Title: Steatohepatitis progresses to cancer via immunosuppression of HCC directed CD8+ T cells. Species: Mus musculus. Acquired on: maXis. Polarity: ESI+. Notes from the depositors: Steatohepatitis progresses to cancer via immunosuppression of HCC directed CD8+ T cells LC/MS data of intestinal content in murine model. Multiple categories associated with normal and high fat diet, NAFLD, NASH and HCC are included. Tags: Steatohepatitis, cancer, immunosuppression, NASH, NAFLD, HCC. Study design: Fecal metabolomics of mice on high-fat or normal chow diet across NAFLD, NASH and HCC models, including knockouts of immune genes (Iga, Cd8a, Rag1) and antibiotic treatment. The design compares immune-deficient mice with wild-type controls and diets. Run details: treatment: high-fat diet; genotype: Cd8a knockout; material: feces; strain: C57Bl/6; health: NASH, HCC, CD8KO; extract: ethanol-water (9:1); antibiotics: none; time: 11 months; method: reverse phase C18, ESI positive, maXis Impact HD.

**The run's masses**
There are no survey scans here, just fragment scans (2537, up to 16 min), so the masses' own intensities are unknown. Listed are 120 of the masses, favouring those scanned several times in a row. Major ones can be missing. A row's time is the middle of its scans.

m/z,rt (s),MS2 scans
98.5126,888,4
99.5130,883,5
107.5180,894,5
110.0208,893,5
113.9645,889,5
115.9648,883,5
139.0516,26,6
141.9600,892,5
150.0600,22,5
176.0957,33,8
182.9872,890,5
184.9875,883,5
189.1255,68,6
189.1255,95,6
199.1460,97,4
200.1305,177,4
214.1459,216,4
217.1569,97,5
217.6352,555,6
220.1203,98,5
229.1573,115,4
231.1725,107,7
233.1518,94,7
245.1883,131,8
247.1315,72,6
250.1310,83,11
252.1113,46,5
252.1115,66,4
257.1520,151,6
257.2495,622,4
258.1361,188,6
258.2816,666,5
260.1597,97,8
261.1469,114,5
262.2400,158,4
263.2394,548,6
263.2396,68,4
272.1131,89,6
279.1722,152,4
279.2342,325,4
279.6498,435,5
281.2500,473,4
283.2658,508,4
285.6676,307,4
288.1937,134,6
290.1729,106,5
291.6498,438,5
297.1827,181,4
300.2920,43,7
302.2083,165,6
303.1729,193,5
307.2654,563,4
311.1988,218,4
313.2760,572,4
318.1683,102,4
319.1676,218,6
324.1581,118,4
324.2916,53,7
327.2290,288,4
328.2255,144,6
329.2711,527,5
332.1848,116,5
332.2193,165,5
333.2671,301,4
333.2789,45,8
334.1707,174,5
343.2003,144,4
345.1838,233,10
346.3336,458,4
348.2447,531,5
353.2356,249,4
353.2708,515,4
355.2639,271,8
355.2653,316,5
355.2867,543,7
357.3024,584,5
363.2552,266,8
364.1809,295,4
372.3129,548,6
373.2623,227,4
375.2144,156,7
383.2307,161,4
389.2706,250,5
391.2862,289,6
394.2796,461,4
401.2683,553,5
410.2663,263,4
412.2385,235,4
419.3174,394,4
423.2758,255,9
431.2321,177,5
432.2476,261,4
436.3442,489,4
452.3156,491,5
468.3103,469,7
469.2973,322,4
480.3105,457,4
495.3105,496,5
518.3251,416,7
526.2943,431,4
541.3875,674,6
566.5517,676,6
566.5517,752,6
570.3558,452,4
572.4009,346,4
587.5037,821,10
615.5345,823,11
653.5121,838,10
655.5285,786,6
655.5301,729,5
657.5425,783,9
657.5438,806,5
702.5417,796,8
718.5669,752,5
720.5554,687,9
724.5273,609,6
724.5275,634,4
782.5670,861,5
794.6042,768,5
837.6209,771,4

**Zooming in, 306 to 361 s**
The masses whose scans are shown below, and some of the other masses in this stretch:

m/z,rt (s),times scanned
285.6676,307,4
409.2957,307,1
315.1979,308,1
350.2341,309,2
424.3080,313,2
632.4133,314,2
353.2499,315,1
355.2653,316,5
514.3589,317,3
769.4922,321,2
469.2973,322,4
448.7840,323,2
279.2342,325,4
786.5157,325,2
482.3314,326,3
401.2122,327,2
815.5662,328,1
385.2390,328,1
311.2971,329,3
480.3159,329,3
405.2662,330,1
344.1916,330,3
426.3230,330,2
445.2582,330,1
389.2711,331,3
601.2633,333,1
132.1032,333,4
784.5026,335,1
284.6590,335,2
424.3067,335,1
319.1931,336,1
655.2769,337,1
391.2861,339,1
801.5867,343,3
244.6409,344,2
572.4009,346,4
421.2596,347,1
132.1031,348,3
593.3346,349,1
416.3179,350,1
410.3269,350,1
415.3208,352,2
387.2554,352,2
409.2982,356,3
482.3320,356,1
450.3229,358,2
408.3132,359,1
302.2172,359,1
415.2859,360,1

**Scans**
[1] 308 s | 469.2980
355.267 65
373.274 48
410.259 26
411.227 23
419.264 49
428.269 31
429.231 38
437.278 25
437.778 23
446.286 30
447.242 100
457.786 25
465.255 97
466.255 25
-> No formula scored well. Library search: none.

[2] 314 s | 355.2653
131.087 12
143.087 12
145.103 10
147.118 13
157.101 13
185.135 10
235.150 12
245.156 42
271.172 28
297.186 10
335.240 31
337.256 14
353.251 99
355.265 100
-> Composition C24H35O2+; not identified further. Likely class: Steroids and steroid derivatives.
Peaks: m/z 355.265 C24H35O2+ precursor; m/z 337.256 C24H33O+ loss of H2O; m/z 297.186 C20H25O2+ loss of C4H10; m/z 271.172 C18H23O2+ loss of C6H12; m/z 245.156 C16H21O2+; m/z 185.135 C14H17+; m/z 157.101 C12H13+; m/z 147.118 C11H15+; m/z 145.103 C11H13+; m/z 143.087 C11H11+; m/z 131.087 C10H11+

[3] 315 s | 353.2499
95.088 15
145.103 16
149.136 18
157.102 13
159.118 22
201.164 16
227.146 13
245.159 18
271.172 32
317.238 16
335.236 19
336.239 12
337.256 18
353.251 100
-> Tentative composition C24H33O2+.

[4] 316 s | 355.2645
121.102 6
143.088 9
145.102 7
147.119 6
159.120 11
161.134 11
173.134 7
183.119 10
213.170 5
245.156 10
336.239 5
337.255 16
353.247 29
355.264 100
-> Composition C24H35O2+; not identified further.
Structure candidates for C24H38O4 [M+H-2H2O]+, most likely first: Apocholic acid, CC(CCC(=O)O)C1CCC2=C3CCC4CC(O)CCC4(C)C3CC(O)C21C 17%; 3alpha,7beta-Dihydroxy-5beta-chol-22-en-24-oic Acid, CC(C=CC(=O)O)C1CCC2C3C(O)CC4CC(O)CCC4(C)C3CCC12C 9%; CC(CCC(=O)O)C1CCC2C3CC(=O)C4CC(O)CCC4(C)C3CCC12C 4%; something else 70%
Peaks: m/z 355.264 C24H35O2+ precursor; m/z 337.255 C24H33O+ loss of H2O; m/z 245.156 C16H21O2+; m/z 183.119 C14H15+; m/z 173.134 C13H17+; m/z 161.134 C12H17+; m/z 147.119 C11H15+; m/z 145.102 C11H13+; m/z 121.102 C9H13+

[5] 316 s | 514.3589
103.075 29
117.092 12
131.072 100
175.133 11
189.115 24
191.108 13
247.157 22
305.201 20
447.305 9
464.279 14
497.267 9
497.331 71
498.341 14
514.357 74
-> Neutral losses: NH3 to 497.331. Ranked ion formulas (unconfirmed): C28H52NO5S+, score 0.20. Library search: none.

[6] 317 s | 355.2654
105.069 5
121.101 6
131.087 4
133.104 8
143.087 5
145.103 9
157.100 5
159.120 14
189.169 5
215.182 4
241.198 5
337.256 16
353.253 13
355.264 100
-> Tentative composition C24H35O2+.

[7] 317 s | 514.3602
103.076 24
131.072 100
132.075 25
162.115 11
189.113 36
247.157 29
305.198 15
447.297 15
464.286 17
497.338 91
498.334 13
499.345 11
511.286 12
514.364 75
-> Neutral losses: NH3 to 497.338. No formula scored well. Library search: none.

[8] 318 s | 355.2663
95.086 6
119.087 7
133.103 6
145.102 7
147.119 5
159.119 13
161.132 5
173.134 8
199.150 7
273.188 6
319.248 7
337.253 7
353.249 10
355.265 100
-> Tentative composition C24H35O2+.
Peaks: m/z 355.265 C24H35O2+ precursor; m/z 337.253 C24H33O+ loss of H2O; m/z 273.188 C18H25O2+ loss of C6H10; m/z 199.150 C15H19+; m/z 173.134 C13H17+; m/z 161.132 C12H17+; m/z 159.119 C12H15+; m/z 145.102 C11H13+; m/z 133.103 C10H13+; m/z 119.087 C9H11+; m/z 95.086 C7H11+

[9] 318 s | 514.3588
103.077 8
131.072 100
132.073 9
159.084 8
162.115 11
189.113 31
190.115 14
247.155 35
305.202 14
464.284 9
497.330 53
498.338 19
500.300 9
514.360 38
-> Neutral losses: NH3 to 497.330. No formula scored well. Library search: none.

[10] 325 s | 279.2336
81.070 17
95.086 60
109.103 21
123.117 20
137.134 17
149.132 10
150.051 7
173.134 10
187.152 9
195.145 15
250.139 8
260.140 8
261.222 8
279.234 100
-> Composition C18H31O2+; not identified further.
Peaks: m/z 279.234 C18H31O2+ precursor; m/z 261.222 C18H29O+ loss of H2O; m/z 149.132 C11H17+; m/z 137.134 C10H17+; m/z 123.117 C9H15+; m/z 109.103 C8H13+; m/z 95.086 C7H11+; m/z 81.070 C6H9+

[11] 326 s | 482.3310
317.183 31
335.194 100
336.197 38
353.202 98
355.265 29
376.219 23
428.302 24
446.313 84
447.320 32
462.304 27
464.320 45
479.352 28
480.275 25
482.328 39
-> Tentatively CSCCNC(=O)CCC(C)C1CCC2C3C(O)CC4CC(O)CCC4(C)C3CC(O)C12C or a related isomer (C27H47NO4S, [M+H]+). Likely class: Steroids and steroid derivatives. This scan alone may not settle the call.
Structure candidates for C27H47NO4S [M+H]+, most likely first: CSCCNC(=O)CCC(C)C1CCC2C3C(O)CC4CC(O)CCC4(C)C3CC(O)C12C 37%; CSCCNC(=O)CCC(C)C1CCC2C3C(O)C(O)C4CC(O)CCC4(C)C3CCC12C 11%; something else 52%
Peaks: m/z 482.328 C27H48NO4S+ precursor; m/z 464.320 C27H46NO3S+ loss of H2O; m/z 446.313 C27H44NO2S+ loss of 2 H2O; m/z 428.302 C27H42NOS+ loss of 3 H2O

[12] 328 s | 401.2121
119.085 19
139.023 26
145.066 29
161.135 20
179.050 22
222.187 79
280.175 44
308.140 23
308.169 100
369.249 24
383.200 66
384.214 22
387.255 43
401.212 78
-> C19H33N2O5S+; most likely C19H32N2O5S as [M+H]+. No structure assigned. This scan alone may not settle the call.
Peaks: m/z 401.212 C19H33N2O5S+ precursor; m/z 383.200 C19H31N2O4S+ loss of H2O; m/z 308.169 C17H26NO2S+ loss of C2H7NO3; m/z 280.175 C16H26NOS+; m/z 222.187 C14H24NO+; m/z 145.066 C10H9O+; m/z 139.023 C7H7OS+; m/z 119.085 C9H11+

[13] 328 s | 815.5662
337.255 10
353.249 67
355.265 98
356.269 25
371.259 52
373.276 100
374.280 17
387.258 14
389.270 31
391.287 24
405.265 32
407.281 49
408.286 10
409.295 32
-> No formula scored well. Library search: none.

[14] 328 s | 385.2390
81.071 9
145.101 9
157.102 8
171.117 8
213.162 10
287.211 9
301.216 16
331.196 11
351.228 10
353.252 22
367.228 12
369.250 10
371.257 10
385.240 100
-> Tentative composition C24H33O4+.

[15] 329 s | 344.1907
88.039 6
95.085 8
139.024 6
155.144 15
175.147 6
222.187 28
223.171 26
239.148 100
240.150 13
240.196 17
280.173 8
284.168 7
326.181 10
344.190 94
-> C17H30NO4S+; most likely C17H29NO4S as [M+H]+. No structure assigned.
Peaks: m/z 344.190 C17H30NO4S+ precursor; m/z 326.181 C17H28NO3S+ loss of H2O; m/z 284.168 C15H26NO2S+ loss of C2H4O2; m/z 280.173 C16H26NOS+ loss of CH2O2 + H2O; m/z 240.196 C14H26NO2+; m/z 239.148 C14H23OS+; m/z 223.171 C14H23O2+; m/z 222.187 C14H24NO+; m/z 175.147 C13H19+; m/z 155.144 C10H19O+; m/z 95.085 C7H11+; m/z 88.039 C3H6NO2+

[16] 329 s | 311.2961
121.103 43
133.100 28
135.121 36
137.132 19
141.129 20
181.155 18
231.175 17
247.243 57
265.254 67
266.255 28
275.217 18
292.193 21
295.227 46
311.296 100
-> Tentatively the lipid FA 18:1 ethyl ester (C20H38O2, [M+H]+). Some main peaks are unassigned, so the spectrum may be mixed.

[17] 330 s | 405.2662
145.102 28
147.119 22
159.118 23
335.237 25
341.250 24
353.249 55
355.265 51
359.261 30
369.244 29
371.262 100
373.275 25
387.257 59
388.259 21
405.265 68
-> Composition C24H37O5+; not identified further.

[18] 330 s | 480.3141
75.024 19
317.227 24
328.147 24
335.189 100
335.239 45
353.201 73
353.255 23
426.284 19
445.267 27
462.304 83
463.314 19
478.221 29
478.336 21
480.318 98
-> Tentative composition C27H46NO4S+. This scan alone may not settle the call.
Structure candidates for C27H45NO4S [M+H]+, most likely first: CSCCNC(=O)CCC(C)C1CCC2C3C(=O)CC4CC(O)CCC4(C)C3CC(O)C12C 10%; something else 90%
Peaks: m/z 480.318 C27H46NO4S+ precursor; m/z 462.304 C27H44NO3S+ loss of H2O; m/z 426.284 C27H40NOS+ loss of 3 H2O; m/z 353.255 C21H37O2S+; m/z 335.239 C24H31O+; m/z 317.227 C24H29+

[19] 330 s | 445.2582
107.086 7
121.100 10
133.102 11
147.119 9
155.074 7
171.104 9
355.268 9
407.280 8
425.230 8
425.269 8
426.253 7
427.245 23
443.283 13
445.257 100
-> Tentative composition C24H38NaO6+. This scan alone may not settle the call.

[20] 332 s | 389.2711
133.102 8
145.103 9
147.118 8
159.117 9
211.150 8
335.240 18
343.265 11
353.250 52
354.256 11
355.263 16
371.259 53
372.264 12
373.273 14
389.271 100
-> Composition C24H37O4+; not identified further. Likely class: Steroids and steroid derivatives.
Peaks: m/z 389.271 C24H37O4+ precursor; m/z 371.259 C24H35O3+ loss of H2O; m/z 353.250 C24H33O2+ loss of 2 H2O; m/z 343.265 C23H35O2+ loss of CH2O2; m/z 335.240 C24H31O+ loss of 3 H2O; m/z 211.150 C16H19+; m/z 159.117 C12H15+; m/z 147.118 C11H15+; m/z 145.103 C11H13+; m/z 133.102 C10H13+

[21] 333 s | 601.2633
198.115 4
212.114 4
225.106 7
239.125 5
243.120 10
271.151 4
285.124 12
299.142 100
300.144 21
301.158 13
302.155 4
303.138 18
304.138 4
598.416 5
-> C33H37N4O7+; most likely C33H36N4O7 as [M+H]+. No structure assigned. Likely class: Tetrapyrroles and derivatives.
Peaks: m/z 302.155 C21H20NO+; m/z 285.124 C16H17N2O3+; m/z 239.125 C8H19N2O6+; m/z 212.114 C7H18NO6+

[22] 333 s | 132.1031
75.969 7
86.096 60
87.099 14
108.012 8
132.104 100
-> C6H14NO2+; most likely C6H13NO2 as [M+H]+. No structure assigned. Likely class: Carboxylic acids and derivatives.
Structure candidates for C6H13NO2 [M+H]+, most likely first: Leucine, CC(C)CC(N)C(=O)O 34%; something else 66%
Peaks: m/z 132.104 C6H14NO2+ precursor; m/z 86.096 C5H12N+ loss of CH2O2

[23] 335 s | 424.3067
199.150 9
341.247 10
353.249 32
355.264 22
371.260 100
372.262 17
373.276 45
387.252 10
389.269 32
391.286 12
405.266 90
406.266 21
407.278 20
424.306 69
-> Composition C24H42NO5+; not identified further.

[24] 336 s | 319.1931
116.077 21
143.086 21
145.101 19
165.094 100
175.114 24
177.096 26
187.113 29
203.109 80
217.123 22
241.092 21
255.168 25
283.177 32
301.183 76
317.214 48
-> Neutral losses: H2O to 301.183. No formula scored well. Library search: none.

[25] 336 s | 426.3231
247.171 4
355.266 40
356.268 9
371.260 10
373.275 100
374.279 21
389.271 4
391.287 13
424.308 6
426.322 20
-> Formula C24H40O5, ion [M+NH4]+. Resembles cholic acid (C12(C)CCC(O)CC1CC(O)C1C2CC(O)C2(C)C(C(C)CCC(=O)O)CCC12) but not peak for peak; possibly an isomer. Class: Lipids and lipid-like molecules > Steroids and steroid derivatives.
Peaks: m/z 426.322 C24H44NO5+ precursor; m/z 391.287 C24H39O4+ loss of H2O + NH3; m/z 373.275 C24H37O3+ loss of 2 H2O + NH3; m/z 355.266 C24H35O2+

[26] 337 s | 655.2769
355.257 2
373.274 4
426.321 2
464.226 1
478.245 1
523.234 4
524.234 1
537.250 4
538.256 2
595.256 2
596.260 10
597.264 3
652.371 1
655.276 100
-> Tentative composition C33H44NaO12+. This scan alone may not settle the call.
Structure candidates for C33H44O12 [M+Na]+, most likely first: 16alpha-acetoxyasclepin, CC(=O)OC1CC2(O)C3CCC4CC5OC6OC(C)CC(OC(C)=O)C6(O)OC5CC4(C=O)C3CCC2(C)C1C1=CC(=O)OC1 11%; something else 89%
Peaks: m/z 655.276 C33H44NaO12+ precursor; m/z 523.234 C28H36NaO8+

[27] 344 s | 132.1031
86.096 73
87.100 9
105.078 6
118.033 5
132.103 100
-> C6H14NO2+; most likely C6H13NO2 as [M+H]+. No structure assigned. Likely class: Carboxylic acids and derivatives.
Structure candidates for C6H13NO2 [M+H]+, most likely first: Leucine, CC(C)CC(N)C(=O)O 31%; something else 69%
Peaks: m/z 132.103 C6H14NO2+ precursor; m/z 86.096 C5H12N+ loss of CH2O2

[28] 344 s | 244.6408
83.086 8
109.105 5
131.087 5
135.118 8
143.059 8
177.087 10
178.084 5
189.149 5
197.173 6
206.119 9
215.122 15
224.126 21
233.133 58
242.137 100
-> No formula scored well. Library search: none.

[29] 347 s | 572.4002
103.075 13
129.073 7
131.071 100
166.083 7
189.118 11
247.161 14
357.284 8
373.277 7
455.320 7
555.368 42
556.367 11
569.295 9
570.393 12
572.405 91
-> C27H58NO11+; most likely C27H54O11 as [M+NH4]+. No structure assigned. This scan alone may not settle the call.
Peaks: m/z 572.405 C27H58NO11+ precursor; m/z 556.367 C26H54NO11+ loss of CH4; m/z 455.320 C22H47O9+; m/z 131.071 C6H11O3+; m/z 103.075 C5H11O2+

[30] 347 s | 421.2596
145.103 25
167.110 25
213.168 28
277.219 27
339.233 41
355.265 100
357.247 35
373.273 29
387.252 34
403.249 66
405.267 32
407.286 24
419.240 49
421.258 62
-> Tentative composition C24H37O6+.

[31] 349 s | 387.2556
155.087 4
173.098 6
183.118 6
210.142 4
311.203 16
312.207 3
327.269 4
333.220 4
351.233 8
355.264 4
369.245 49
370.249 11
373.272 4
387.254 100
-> Composition C24H35O4+; not identified further. Likely class: Steroids and steroid derivatives.
Peaks: m/z 387.254 C24H35O4+ precursor; m/z 369.245 C24H33O3+ loss of H2O; m/z 351.233 C24H31O2+ loss of 2 H2O; m/z 311.203 C21H27O2+ loss of C3H8O2; m/z 183.118 C14H15+; m/z 173.098 C12H13O+; m/z 155.087 C12H11+

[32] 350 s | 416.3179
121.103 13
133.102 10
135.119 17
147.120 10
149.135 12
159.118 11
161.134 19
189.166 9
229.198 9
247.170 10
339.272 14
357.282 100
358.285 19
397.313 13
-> Composition C26H42NO3+; not identified further. Likely class: Steroids and steroid derivatives. This scan alone may not settle the call.
Peaks: m/z 357.282 C24H37O2+ loss of C2H5NO; m/z 339.272 C24H35O+ loss of C2H7NO2; m/z 247.170 C16H23O2+; m/z 229.198 C17H25+; m/z 189.166 C14H21+; m/z 161.134 C12H17+; m/z 159.118 C12H15+; m/z 133.102 C10H13+; m/z 121.103 C9H13+

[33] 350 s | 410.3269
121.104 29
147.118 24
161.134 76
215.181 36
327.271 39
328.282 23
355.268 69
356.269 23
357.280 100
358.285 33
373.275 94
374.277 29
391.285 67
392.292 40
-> Composition C24H44NO4+; not identified further.

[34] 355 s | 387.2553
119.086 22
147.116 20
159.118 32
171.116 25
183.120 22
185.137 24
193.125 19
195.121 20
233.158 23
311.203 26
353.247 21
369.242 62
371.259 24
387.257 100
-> Tentative composition C24H35O4+.

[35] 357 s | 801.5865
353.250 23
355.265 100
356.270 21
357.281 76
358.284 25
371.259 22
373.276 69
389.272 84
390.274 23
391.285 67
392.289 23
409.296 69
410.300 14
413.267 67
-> Tentative composition C48H81O9+.
Peaks: m/z 413.267 C26H37O4+; m/z 409.296 C24H41O5+; m/z 391.285 C24H39O4+; m/z 389.272 C24H37O4+; m/z 373.276 C24H37O3+; m/z 371.259 C24H35O3+; m/z 357.281 C24H37O2+; m/z 355.265 C24H35O2+; m/z 353.250 C24H33O2+

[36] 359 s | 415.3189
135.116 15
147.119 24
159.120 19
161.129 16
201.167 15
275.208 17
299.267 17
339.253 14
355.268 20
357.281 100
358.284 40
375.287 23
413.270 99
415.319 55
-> Composition C27H43O3+; not identified further. This scan alone may not settle the call.

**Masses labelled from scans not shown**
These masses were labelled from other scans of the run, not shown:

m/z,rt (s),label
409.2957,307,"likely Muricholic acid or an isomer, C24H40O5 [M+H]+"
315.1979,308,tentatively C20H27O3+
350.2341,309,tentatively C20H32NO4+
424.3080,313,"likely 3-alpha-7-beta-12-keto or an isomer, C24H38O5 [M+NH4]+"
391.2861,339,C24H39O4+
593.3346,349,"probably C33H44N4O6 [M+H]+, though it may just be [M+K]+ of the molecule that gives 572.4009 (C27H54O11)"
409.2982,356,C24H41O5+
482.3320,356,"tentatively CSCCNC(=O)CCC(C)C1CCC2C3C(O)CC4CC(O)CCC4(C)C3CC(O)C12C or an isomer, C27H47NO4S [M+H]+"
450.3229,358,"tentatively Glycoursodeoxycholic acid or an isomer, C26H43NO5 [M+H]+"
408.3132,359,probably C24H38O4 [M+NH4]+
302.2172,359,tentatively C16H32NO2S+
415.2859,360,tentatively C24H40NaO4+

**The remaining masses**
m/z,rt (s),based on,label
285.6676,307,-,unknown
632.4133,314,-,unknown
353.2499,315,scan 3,tentatively C24H33O2+
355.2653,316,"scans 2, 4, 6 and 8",C24H35O2+
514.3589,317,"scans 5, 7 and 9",unknown
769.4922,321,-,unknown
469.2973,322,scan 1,unknown
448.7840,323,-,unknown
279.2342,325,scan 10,C18H31O2+
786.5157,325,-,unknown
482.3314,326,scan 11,"tentatively CSCCNC(=O)CCC(C)C1CCC2C3C(O)CC4CC(O)CCC4(C)C3CC(O)C12C or an isomer, C27H47NO4S [M+H]+"
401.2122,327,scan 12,probably C19H32N2O5S [M+H]+
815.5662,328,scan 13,unknown
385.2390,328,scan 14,tentatively C24H33O4+
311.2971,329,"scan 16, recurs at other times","tentatively FA 18:1 ethyl ester, C20H38O2 [M+H]+ (the spectrum may be mixed) (perhaps background, or a peak's tail)"
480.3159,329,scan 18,tentatively C27H46NO4S+
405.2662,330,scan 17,probably C24H37O5+
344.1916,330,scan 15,probably C17H29NO4S [M+H]+
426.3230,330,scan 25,"tentatively cholic acid or an isomer, C24H40O5 [M+NH4]+"
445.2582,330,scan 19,tentatively C24H38NaO6+
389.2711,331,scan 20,C24H37O4+
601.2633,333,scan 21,probably C33H36N4O7 [M+H]+
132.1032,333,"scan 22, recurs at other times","probably C6H13NO2 [M+H]+ (perhaps background, or a peak's tail)"
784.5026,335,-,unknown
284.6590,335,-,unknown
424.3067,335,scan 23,probably C24H42NO5+
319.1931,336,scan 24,unknown
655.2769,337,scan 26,tentatively C33H44NaO12+
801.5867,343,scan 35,tentatively C48H81O9+
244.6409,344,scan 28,unknown
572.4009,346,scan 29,probably C27H54O11 [M+NH4]+
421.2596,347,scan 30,tentatively C24H37O6+
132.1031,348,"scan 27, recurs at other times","probably C6H13NO2 [M+H]+ (perhaps background, or a peak's tail)"
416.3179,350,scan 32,probably C26H42NO3+
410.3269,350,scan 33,probably C24H44NO4+
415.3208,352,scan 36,probably C27H43O3+
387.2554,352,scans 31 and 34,C24H35O4+